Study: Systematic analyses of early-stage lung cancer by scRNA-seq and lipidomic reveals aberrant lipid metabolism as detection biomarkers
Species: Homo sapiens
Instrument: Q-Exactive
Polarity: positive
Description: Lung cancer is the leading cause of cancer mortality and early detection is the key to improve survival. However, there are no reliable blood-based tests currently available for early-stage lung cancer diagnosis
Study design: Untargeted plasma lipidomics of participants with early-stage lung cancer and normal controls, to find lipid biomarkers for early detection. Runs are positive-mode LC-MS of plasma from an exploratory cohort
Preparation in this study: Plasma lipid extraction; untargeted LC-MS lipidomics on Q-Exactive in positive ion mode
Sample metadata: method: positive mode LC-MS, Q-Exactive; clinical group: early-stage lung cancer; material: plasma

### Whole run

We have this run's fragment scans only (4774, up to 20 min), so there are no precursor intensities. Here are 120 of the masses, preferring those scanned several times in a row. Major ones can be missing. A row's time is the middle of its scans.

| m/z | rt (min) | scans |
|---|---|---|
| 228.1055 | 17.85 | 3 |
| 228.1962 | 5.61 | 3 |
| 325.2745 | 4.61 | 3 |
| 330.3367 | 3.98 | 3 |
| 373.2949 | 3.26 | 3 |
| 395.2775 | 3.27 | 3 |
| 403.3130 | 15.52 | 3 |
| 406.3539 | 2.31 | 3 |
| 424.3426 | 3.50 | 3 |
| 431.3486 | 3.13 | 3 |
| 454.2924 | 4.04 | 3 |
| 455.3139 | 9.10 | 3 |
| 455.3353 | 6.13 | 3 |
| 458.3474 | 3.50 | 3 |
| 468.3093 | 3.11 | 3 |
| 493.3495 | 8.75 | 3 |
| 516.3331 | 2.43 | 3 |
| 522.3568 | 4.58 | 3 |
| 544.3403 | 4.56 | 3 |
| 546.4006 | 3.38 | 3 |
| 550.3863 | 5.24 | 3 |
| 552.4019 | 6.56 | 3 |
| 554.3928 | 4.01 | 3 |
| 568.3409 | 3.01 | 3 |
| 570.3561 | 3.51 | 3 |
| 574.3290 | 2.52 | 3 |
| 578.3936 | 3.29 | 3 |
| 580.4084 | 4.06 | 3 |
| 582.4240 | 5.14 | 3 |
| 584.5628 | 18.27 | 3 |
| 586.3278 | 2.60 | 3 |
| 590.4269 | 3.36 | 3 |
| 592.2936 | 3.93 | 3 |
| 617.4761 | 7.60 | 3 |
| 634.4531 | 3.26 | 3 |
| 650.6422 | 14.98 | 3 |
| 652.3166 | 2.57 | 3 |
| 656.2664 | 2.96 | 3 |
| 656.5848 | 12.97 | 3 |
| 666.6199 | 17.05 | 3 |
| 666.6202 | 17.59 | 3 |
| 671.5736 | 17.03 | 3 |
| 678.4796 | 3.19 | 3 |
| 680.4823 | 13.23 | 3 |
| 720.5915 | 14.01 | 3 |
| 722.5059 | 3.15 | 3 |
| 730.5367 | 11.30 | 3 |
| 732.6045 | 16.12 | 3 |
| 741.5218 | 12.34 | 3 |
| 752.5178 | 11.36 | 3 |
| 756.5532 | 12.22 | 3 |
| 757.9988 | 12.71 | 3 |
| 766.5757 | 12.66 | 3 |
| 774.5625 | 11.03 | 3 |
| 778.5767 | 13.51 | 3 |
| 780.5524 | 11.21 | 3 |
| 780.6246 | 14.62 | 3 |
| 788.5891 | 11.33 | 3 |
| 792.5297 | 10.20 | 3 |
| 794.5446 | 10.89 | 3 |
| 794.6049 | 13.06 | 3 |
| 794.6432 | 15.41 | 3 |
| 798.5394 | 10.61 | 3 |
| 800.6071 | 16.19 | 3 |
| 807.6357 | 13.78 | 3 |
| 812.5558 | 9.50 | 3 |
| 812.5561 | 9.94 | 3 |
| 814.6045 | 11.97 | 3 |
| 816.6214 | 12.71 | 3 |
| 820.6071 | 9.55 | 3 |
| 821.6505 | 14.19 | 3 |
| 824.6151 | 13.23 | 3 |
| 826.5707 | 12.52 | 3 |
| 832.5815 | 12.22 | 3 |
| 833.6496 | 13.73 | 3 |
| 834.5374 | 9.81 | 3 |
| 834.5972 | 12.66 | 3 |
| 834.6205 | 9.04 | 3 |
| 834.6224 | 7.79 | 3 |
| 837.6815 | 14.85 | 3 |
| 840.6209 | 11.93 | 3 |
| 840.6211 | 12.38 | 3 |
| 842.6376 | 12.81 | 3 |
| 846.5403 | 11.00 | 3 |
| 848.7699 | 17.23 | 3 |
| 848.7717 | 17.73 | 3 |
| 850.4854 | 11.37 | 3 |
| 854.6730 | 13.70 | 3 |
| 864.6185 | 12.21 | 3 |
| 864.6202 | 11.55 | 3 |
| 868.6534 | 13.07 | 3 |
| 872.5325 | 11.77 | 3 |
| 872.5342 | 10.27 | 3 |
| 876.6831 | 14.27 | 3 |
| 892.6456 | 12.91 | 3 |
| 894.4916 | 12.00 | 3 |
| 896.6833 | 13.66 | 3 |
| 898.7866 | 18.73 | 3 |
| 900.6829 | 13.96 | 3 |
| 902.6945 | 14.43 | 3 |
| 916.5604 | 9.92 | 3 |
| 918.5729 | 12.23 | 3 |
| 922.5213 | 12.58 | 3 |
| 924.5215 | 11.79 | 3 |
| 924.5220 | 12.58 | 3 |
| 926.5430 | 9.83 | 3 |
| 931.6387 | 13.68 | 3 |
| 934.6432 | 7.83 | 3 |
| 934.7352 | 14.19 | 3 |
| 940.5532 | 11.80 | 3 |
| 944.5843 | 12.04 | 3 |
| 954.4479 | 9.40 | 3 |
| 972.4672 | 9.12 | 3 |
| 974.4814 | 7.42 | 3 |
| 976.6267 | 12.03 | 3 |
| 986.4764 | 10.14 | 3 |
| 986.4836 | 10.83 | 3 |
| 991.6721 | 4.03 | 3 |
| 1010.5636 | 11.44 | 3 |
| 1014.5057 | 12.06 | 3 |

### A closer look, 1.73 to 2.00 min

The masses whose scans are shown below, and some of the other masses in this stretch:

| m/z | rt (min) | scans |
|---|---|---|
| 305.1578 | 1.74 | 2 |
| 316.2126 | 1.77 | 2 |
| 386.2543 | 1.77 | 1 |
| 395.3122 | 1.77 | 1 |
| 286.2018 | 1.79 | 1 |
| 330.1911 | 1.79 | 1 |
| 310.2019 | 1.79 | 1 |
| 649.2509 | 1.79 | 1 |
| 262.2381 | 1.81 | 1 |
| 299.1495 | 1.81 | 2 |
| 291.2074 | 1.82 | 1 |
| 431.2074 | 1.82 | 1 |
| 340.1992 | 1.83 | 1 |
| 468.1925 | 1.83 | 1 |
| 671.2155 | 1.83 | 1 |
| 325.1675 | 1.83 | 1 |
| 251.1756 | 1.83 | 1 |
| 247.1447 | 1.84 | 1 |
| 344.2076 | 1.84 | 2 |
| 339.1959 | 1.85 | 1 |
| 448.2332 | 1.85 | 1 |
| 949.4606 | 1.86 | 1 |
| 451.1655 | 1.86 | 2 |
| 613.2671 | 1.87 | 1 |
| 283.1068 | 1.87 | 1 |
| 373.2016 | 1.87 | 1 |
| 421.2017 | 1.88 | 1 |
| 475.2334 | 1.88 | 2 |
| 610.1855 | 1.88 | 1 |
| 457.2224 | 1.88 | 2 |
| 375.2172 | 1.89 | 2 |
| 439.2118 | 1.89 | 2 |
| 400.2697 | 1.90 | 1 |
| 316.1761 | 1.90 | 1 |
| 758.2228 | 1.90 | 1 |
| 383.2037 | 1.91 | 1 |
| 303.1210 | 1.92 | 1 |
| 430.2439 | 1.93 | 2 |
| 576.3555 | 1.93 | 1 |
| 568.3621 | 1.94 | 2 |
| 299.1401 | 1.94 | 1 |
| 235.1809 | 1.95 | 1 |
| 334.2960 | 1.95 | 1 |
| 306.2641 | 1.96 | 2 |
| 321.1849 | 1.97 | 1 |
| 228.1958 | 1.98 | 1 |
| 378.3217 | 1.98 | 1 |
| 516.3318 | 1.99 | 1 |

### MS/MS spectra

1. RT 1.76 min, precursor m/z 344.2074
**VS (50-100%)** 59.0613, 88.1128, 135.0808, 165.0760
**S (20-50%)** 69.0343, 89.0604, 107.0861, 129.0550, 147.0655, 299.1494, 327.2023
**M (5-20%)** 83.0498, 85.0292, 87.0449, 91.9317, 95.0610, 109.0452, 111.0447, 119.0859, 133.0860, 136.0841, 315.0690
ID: Precursor loses C2H7N to 299.1494. Low-mass fragments fit 119.0859 C9H11+, 107.0861 C8H11+, 95.0610 C5H7N2+, 89.0604 C4H9O2+, 88.1128 C5H14N+, 87.0449 C4H7O2+, 85.0292 C4H5O2+, 59.0613 C2H7N2+. Often a marker: 89.0604 (polyethylene glycol unit); isomers are possible.

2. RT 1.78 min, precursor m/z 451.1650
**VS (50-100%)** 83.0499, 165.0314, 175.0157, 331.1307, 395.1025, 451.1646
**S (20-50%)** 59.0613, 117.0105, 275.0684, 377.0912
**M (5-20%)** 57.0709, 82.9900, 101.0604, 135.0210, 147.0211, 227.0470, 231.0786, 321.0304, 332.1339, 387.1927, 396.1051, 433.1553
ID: Ion formula probably C19H33O8P2+. (p = 0.61).
Peaks: m/z 57.0709 C4H9+ | m/z 82.9900 H4O3P+ | m/z 83.0499 C5H7O+ | m/z 101.0604 C5H9O2+ | m/z 135.0210 C4H8O3P+ | m/z 147.0211 C5H8O3P+ | m/z 165.0314 C5H10O4P+ | m/z 175.0157 C6H8O4P+ | m/z 227.0470 C10H12O4P+ | m/z 231.0786 C10H16O4P+ | m/z 321.0304 C11H15O7P2+ | m/z 377.0912 C15H23O7P2+ (loss of C4H10O) | m/z 395.1025 C15H25O8P2+ (loss of C4H8) | m/z 433.1553 C19H31O7P2+ (loss of H2O) | m/z 451.1646 precursor

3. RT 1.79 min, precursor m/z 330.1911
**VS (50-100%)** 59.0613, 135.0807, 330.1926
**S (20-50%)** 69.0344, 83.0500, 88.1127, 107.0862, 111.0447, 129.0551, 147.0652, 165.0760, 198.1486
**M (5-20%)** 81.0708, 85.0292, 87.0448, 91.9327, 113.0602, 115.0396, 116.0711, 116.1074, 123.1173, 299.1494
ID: Ion formula probably C16H28NO6+. (p = 0.50).
Peaks: m/z 69.0344 C4H5O+ | m/z 81.0708 C6H9+ | m/z 83.0500 C5H7O+ | m/z 85.0292 C4H5O2+ | m/z 87.0448 C4H7O2+ | m/z 88.1127 C5H14N+ | m/z 107.0862 C8H11+ | m/z 111.0447 C6H7O2+ | m/z 113.0602 C6H9O2+ | m/z 115.0396 C5H7O3+ | m/z 116.0711 C5H10NO2+ | m/z 116.1074 C6H14NO+ | m/z 123.1173 C9H15+ | m/z 129.0551 C6H9O3+ | m/z 135.0807 C9H11O+ | m/z 147.0652 C6H11O4+ | m/z 165.0760 C6H13O5+ | m/z 198.1486 C11H20NO2+ | m/z 299.1494 C15H23O6+ (loss of CH5N) | m/z 330.1926 precursor

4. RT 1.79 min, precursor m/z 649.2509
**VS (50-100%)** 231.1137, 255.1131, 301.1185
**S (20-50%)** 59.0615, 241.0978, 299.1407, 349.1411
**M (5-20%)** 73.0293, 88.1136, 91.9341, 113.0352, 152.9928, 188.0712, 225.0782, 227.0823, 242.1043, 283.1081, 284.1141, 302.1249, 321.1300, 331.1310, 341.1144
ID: Ion formula probably C33H37N4O10+. (p = 0.59).
Peaks: m/z 59.0615 C2H7N2+ | m/z 73.0293 C3H5O2+ | m/z 88.1136 C5H14N+ | m/z 113.0352 C4H5N2O2+ | m/z 188.0712 C11H10NO2+ | m/z 227.0823 C13H11N2O2+ | m/z 231.1137 C13H15N2O2+ | m/z 241.0978 C14H13N2O2+ | m/z 242.1043 C11H16NO5+ | m/z 255.1131 C15H15N2O2+ | m/z 283.1081 C16H15N2O3+ | m/z 284.1141 C13H18NO6+ | m/z 299.1407 C17H19N2O3+ | m/z 301.1185 C16H17N2O4+ | m/z 302.1249 C13H20NO7+ | m/z 331.1310 C17H19N2O5+ | m/z 341.1144 C18H17N2O5+ | m/z 349.1411 C17H21N2O6+

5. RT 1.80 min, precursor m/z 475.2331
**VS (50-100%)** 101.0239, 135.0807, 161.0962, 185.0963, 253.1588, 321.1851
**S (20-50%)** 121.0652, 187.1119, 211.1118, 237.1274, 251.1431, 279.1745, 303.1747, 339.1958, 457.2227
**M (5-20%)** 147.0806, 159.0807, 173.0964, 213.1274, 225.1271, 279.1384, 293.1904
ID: C26H34O8, seen as [M+H]+. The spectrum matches Methylprednisolone hemisuccinate, CC1CC2C(C(O)CC3(C)C2CCC3(O)C(=O)COC(=O)CCC(=O)O)C2(C)C=CC(=O)C=C12 (MSI level 2). Ambiguous: CC1=C2CC(=O)C=CC2(C)C2C(O)CC3(C)C(CCC3(O)C(=O)COC(=O)CCC(=O)O)C2C1 fits too. (Steroids and steroid derivatives).
Peaks: m/z 101.0239 C4H5O3+ | m/z 121.0652 C8H9O+ | m/z 135.0807 C9H11O+ | m/z 147.0806 C10H11O+ | m/z 159.0807 C11H11O+ | m/z 161.0962 C11H13O+ | m/z 173.0964 C12H13O+ | m/z 185.0963 C13H13O+ | m/z 187.1119 C13H15O+ | m/z 211.1118 C15H15O+ | m/z 213.1274 C15H17O+ | m/z 225.1271 C16H17O+ | m/z 237.1274 C17H17O+ | m/z 251.1431 C18H19O+ | m/z 253.1588 C18H21O+ | m/z 279.1384 C19H19O2+ | m/z 279.1745 C20H23O+ | m/z 293.1904 C21H25O+ | m/z 321.1851 C22H25O2+ | m/z 339.1958 C22H27O3+ | m/z 457.2227 C26H33O7+ (loss of H2O)

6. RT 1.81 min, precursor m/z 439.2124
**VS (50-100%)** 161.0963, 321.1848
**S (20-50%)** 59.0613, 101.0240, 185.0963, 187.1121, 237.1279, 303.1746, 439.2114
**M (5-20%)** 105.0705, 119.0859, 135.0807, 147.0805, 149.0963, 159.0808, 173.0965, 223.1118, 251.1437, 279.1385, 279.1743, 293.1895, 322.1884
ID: Comes out with scan 5, and the two masses fit one molecule, C26H34O8, as [M+H]+ there and [M+H-2H2O]+ here. So this ion is probably C26H31O6+.
Peaks: m/z 101.0240 C4H5O3+ | m/z 105.0705 C8H9+ | m/z 119.0859 C9H11+ | m/z 135.0807 C9H11O+ | m/z 147.0805 C10H11O+ | m/z 149.0963 C10H13O+ | m/z 159.0808 C11H11O+ | m/z 161.0963 C11H13O+ | m/z 173.0965 C12H13O+ | m/z 185.0963 C13H13O+ | m/z 187.1121 C13H15O+ | m/z 223.1118 C16H15O+ | m/z 237.1279 C17H17O+ | m/z 251.1437 C18H19O+ | m/z 279.1385 C19H19O2+ | m/z 279.1743 C20H23O+ | m/z 293.1895 C21H25O+ | m/z 303.1746 C22H23O+ | m/z 321.1848 C22H25O2+ | m/z 439.2114 precursor

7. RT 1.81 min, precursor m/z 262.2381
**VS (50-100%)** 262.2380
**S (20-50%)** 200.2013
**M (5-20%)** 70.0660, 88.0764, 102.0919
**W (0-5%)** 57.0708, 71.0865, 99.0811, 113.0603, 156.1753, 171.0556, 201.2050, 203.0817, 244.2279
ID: [M+H]+ of C14H31NO3; best candidate, uncertain: 2-[2-(2-hydroxyethoxy)ethyl-octylamino]ethanol, CCCCCCCCN(CCO)CCOCCO. (p = 0.70). Likely class: Organonitrogen compounds.
Possible structures for C14H31NO3 [M+H]+ (probability): 0.70 2-[2-(2-hydroxyethoxy)ethyl-octylamino]ethanol, CCCCCCCCN(CCO)CCOCCO | 0.30 none of these
Peaks: m/z 57.0708 C4H9+ | m/z 70.0660 C4H8N+ | m/z 71.0865 C5H11+ | m/z 88.0764 C4H10NO+ | m/z 102.0919 C5H12NO+ | m/z 200.2013 C12H26NO+ (loss of C2H6O2) | m/z 244.2279 C14H30NO2+ (loss of H2O) | m/z 262.2380 precursor

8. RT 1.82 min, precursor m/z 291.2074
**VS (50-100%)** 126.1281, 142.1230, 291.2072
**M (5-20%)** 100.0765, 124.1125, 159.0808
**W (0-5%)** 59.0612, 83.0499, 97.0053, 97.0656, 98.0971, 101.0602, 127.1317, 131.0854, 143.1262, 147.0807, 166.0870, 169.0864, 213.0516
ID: Ion C17H27N2O2+, likely [M+H]+ of C17H26N2O2; structure open. (p = 0.86).
Possible structures for C17H26N2O2 [M+H]+ (probability): 0.09 3-Hydroxy Ropivacaine, CCCN1CCCCC1C(=O)Nc1c(C)ccc(O)c1C | 0.04 CCC[N+]1([O-])CCCCC1C(=O)Nc1c(C)cccc1C (in silico) | 0.87 none of these
Peaks: m/z 59.0612 C2H7N2+ | m/z 100.0765 C5H10NO+ | m/z 124.1125 C8H14N+ | m/z 126.1281 C8H16N+ | m/z 142.1230 C8H16NO+ | m/z 159.0808 C11H11O+ | m/z 166.0870 C9H12NO2+ | m/z 291.2072 precursor

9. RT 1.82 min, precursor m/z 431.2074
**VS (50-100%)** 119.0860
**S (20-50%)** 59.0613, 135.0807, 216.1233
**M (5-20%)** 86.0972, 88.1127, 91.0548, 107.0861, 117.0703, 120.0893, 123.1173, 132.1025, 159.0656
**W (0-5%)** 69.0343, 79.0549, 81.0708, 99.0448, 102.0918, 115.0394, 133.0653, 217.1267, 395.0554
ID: Ion formula probably C24H31O7+. (p = 0.59).
Peaks: m/z 69.0343 C4H5O+ | m/z 81.0708 C6H9+ | m/z 91.0548 C7H7+ | m/z 107.0861 C8H11+ | m/z 115.0394 C5H7O3+ | m/z 117.0703 C9H9+ | m/z 119.0860 C9H11+ | m/z 123.1173 C9H15+ | m/z 133.0653 C9H9O+ | m/z 135.0807 C9H11O+ | m/z 159.0656 C7H11O4+

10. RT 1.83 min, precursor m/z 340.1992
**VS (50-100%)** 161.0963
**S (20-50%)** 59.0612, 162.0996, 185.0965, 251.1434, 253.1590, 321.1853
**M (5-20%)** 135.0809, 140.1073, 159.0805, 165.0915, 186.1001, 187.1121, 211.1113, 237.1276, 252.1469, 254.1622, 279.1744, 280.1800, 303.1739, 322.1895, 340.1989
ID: The ion is C22H27O3+. The selected precursor is its M+1 isotope peak. (p = 0.96)

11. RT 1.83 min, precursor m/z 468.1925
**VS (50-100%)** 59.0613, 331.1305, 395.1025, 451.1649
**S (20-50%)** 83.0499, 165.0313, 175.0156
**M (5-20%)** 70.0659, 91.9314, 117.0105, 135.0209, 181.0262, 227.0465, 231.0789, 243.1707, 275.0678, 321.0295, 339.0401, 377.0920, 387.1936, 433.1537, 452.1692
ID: Ranked ion formulas (unconfirmed): C20H30N5O6S+ 0.14. Low-mass fragments fit 70.0659 C4H8N+, 59.0613 C2H7N2+.

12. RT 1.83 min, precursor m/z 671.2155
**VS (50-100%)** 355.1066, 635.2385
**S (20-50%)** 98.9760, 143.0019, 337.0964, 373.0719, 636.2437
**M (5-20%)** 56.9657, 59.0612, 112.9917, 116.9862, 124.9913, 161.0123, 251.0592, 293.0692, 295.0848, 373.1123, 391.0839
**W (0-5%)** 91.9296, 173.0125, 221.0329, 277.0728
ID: Precursor loses HCl to 635.2385. Low-mass fragments fit 59.0612 C2H7N2+.

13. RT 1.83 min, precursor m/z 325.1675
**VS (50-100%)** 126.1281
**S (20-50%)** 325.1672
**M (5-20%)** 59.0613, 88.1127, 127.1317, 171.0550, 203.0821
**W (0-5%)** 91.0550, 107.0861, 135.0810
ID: Ion formula probably C17H26ClN2O2+. (p = 0.61).
Possible structures for C17H25ClN2O2 [M+H]+ (probability): 0.06 CCCN1CCCCC1C(=O)Nc1c(C)cc(Cl)c(O)c1C (in silico) | 0.05 CCC1CCCCN1CC(=O)Nc1cc(C)c(Cl)cc1OC | 0.89 none of these
Peaks: m/z 59.0613 C2H7N2+ | m/z 88.1127 C5H14N+ | m/z 126.1281 C8H16N+ | m/z 135.0810 C9H11O+ | m/z 325.1672 precursor

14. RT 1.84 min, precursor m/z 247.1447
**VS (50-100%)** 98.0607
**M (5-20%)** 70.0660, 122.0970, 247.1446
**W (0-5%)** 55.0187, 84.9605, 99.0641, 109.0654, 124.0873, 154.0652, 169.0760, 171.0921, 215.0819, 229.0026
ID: Ion formula probably C14H19N2O2+. (p = 0.61). Likely class: Carboxylic acids and derivatives.
Peaks: m/z 70.0660 C4H8N+ | m/z 98.0607 C5H8NO+ | m/z 109.0654 C7H9O+ | m/z 122.0970 C8H12N+ | m/z 247.1446 precursor

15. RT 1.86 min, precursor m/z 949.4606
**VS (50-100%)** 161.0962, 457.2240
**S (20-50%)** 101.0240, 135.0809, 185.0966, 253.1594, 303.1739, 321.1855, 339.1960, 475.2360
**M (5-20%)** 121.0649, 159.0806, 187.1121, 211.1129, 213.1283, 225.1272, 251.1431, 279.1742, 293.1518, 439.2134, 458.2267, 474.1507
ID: Comes out with scan 5, and together they fit one molecule, C26H34O8, as [M+H]+ there and [2M+H]+ here. That would make the ion C52H69O16+.
Peaks: m/z 101.0240 C4H5O3+ | m/z 121.0649 C8H9O+ | m/z 135.0809 C9H11O+ | m/z 159.0806 C11H11O+ | m/z 161.0962 C11H13O+ | m/z 185.0966 C13H13O+ | m/z 187.1121 C13H15O+ | m/z 211.1129 C15H15O+ | m/z 213.1283 C15H17O+ | m/z 225.1272 C16H17O+ | m/z 251.1431 C18H19O+ | m/z 253.1594 C18H21O+ | m/z 279.1742 C20H23O+ | m/z 303.1739 C22H23O+ | m/z 321.1855 C22H25O2+ | m/z 339.1960 C22H27O3+ | m/z 439.2134 C26H31O6+ | m/z 457.2240 C26H33O7+ | m/z 475.2360 C26H35O8+

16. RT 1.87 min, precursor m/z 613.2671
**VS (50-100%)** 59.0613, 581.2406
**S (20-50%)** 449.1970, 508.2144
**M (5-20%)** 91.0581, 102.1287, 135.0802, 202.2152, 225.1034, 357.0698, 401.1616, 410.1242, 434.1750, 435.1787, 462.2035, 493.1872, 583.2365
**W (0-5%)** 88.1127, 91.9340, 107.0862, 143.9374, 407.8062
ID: Ion C34H37N4O7+, likely [M+H]+ of C34H36N4O7; structure open. (p = 0.82). Likely class: Tetrapyrroles and derivatives.
Peaks: m/z 59.0613 C2H7N2+ | m/z 88.1127 C5H14N+ | m/z 102.1287 C6H16N+ | m/z 107.0862 C8H11+ | m/z 225.1034 C14H13N2O+ | m/z 410.1242 C22H20NO7+ | m/z 462.2035 C26H28N3O5+ | m/z 581.2406 C33H33N4O6+ (loss of CH4O)

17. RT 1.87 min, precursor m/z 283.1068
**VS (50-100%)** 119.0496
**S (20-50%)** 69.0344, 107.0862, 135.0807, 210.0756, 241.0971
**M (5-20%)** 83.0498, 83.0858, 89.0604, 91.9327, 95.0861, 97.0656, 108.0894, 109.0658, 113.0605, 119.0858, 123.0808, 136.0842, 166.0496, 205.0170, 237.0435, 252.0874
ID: Ion C16H15N2O3+, likely [M+H]+ of C16H14N2O3; structure open. (p = 0.81).
Peaks: m/z 69.0344 C4H5O+ | m/z 83.0498 C5H7O+ | m/z 97.0656 C6H9O+ | m/z 107.0862 C8H11+ | m/z 109.0658 C7H9O+ | m/z 113.0605 C6H9O2+ | m/z 119.0496 C8H7O+ | m/z 119.0858 C9H11+ | m/z 123.0808 C8H11O+ | m/z 135.0807 C9H11O+ | m/z 166.0496 C8H8NO3+ | m/z 241.0971 C14H13N2O2+ (loss of C2H2O)

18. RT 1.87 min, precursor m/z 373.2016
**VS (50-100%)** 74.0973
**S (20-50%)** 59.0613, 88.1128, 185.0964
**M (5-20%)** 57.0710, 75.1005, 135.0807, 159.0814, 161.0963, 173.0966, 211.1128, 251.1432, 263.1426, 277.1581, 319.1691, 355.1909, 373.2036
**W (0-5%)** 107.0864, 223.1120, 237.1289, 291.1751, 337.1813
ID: Ion C22H29O5+, likely [M+H]+ of C22H28O5; structure open. Much of the strong signal is not assigned to this ion.

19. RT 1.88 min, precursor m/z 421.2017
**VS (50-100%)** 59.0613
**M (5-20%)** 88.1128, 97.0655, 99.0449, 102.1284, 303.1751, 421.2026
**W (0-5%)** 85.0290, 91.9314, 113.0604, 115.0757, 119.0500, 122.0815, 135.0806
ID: Ranked ion formulas (unconfirmed): C22H30KN4O2+ 0.58. If right, neutral C22H30N4O2, [M+K]+. If C22H30KN4O2+: fragments: 102.1284 C6H16N+, 99.0449 C5H7O2+, 97.0655 C6H9O+, 88.1128 C5H14N+, 59.0613 C2H7N2+.

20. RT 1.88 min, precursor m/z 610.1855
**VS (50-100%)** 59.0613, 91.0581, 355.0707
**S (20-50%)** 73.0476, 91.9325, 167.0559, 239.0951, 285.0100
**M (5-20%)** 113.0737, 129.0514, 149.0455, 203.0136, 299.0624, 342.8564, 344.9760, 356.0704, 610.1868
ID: Likely siloxane background ion. A better scan would help confirm this. (p = 0.93)

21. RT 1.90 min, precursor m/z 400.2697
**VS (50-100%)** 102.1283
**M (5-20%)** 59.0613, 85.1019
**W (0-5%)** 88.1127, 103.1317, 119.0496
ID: Low-mass fragments fit 102.1283 C6H16N+, 85.1019 C6H13+, 59.0613 C2H7N2+.

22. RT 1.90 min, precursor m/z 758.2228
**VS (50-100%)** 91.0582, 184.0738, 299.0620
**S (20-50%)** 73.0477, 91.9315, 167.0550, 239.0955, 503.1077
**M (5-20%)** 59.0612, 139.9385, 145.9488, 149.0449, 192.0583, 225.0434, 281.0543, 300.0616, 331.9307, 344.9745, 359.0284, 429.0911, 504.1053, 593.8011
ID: Likely siloxane background ion. (p = 0.95)

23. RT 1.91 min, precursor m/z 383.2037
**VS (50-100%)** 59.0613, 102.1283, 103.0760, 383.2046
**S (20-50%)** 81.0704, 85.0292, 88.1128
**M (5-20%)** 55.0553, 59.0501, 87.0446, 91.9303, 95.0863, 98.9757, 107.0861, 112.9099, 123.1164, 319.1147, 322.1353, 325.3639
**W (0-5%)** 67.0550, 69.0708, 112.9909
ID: Ion formula probably C18H32NaO7+. A better scan would help confirm this.

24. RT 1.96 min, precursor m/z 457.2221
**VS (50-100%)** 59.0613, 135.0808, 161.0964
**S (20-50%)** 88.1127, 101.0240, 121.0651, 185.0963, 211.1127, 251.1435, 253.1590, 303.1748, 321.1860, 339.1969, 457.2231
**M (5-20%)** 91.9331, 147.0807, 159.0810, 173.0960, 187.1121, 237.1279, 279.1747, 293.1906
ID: Elutes with scan 5, and the two masses fit one molecule, C26H34O8, as [M+H]+ there and [M+H-H2O]+ here. That would make the ion C26H33O7+.
Peaks: m/z 101.0240 C4H5O3+ | m/z 121.0651 C8H9O+ | m/z 135.0808 C9H11O+ | m/z 147.0807 C10H11O+ | m/z 159.0810 C11H11O+ | m/z 161.0964 C11H13O+ | m/z 173.0960 C12H13O+ | m/z 185.0963 C13H13O+ | m/z 187.1121 C13H15O+ | m/z 211.1127 C15H15O+ | m/z 237.1279 C17H17O+ | m/z 251.1435 C18H19O+ | m/z 253.1590 C18H21O+ | m/z 279.1747 C20H23O+ | m/z 293.1906 C21H25O+ | m/z 303.1748 C22H23O+ | m/z 321.1860 C22H25O2+ | m/z 339.1969 C22H27O3+ | m/z 457.2231 precursor

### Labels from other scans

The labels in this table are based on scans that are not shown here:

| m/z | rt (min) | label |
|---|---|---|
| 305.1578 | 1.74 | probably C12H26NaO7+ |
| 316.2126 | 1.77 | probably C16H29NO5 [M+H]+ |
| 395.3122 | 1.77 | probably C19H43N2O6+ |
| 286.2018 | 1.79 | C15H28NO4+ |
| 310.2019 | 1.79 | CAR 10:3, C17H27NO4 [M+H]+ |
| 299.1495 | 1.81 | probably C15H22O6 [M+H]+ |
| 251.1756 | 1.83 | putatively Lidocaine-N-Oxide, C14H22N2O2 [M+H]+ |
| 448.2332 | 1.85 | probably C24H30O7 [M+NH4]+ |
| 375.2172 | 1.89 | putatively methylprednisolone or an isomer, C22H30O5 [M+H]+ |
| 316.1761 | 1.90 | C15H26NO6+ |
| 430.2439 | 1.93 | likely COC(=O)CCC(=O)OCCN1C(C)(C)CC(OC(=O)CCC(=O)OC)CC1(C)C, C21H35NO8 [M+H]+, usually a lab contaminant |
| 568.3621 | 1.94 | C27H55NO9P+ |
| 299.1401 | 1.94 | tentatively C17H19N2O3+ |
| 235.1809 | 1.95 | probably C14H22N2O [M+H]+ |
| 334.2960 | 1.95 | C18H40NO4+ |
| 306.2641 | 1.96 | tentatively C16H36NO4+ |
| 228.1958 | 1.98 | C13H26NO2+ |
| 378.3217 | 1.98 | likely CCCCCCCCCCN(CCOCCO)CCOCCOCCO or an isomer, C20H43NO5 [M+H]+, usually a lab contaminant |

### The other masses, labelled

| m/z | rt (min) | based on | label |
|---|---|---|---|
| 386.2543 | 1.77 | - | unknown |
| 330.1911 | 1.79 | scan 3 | tentatively C16H28NO6+ |
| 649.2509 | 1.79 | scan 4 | tentatively C33H37N4O10+ |
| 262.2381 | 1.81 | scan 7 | tentatively 2-[2-(2-hydroxyethoxy)ethyl-octylamino]ethanol, C14H31NO3 [M+H]+, usually a lab contaminant |
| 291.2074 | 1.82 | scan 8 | probably C17H26N2O2 [M+H]+ |
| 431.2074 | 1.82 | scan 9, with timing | probably [M+H]+ of the molecule that gives 448.2332 (C24H30O7) |
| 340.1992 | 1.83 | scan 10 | perhaps an isotope peak of C22H27O3+ |
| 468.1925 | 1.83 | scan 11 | unknown |
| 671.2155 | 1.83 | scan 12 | unknown |
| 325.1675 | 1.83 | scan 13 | tentatively C17H26ClN2O2+ |
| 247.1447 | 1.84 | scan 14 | tentatively C14H19N2O2+ |
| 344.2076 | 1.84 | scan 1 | unknown |
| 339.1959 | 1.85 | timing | probably [M+H-2H2O]+ of the molecule that gives 375.2172 (putatively methylprednisolone or an isomer) |
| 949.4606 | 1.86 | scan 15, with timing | probably [2M+H]+ of the molecule that gives 475.2334 (putatively Methylprednisolone hemisuccinate or an isomer) |
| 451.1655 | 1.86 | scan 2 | tentatively C19H33O8P2+ |
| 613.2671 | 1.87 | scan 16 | probably C34H36N4O7 [M+H]+ |
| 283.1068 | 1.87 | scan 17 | probably C16H14N2O3 [M+H]+ |
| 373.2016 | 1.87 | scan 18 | probably C22H28O5 [M+H]+ (the spectrum may be mixed) |
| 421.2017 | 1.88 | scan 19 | unknown |
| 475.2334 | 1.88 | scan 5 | putatively Methylprednisolone hemisuccinate or an isomer, C26H34O8 [M+H]+ |
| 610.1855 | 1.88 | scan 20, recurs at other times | probably a siloxane background ion (perhaps background, or a peak's tail) |
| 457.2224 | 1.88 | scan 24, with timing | probably [M+H-H2O]+ of the molecule that gives 475.2334 (putatively Methylprednisolone hemisuccinate or an isomer) |
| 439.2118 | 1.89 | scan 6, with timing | probably [M+H-2H2O]+ of the molecule that gives 475.2334 (putatively Methylprednisolone hemisuccinate or an isomer) |
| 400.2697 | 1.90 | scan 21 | unknown |
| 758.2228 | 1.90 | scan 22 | probably a siloxane background ion |
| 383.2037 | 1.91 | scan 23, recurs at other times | tentatively C18H32NaO7+ (perhaps background, or a peak's tail) |
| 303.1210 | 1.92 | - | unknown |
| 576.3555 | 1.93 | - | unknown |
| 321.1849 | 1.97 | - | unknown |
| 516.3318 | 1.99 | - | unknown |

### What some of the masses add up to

- At 1.85 min, 2 masses probably come from one molecule, C24H30O7: 448.2332 [M+NH4]+ and 431.2074 [M+H]+.
- At 1.88 min, 4 masses probably come from one molecule, putatively Methylprednisolone hemisuccinate or an isomer (C26H34O8): 475.2334 [M+H]+, 457.2224 [M+H-H2O]+, 439.2118 [M+H-2H2O]+ and 949.4606 [2M+H]+.
- At 1.89 min, 2 masses probably come from one molecule, putatively methylprednisolone or an isomer (C22H30O5): 375.2172 [M+H]+ and 339.1959 [M+H-2H2O]+.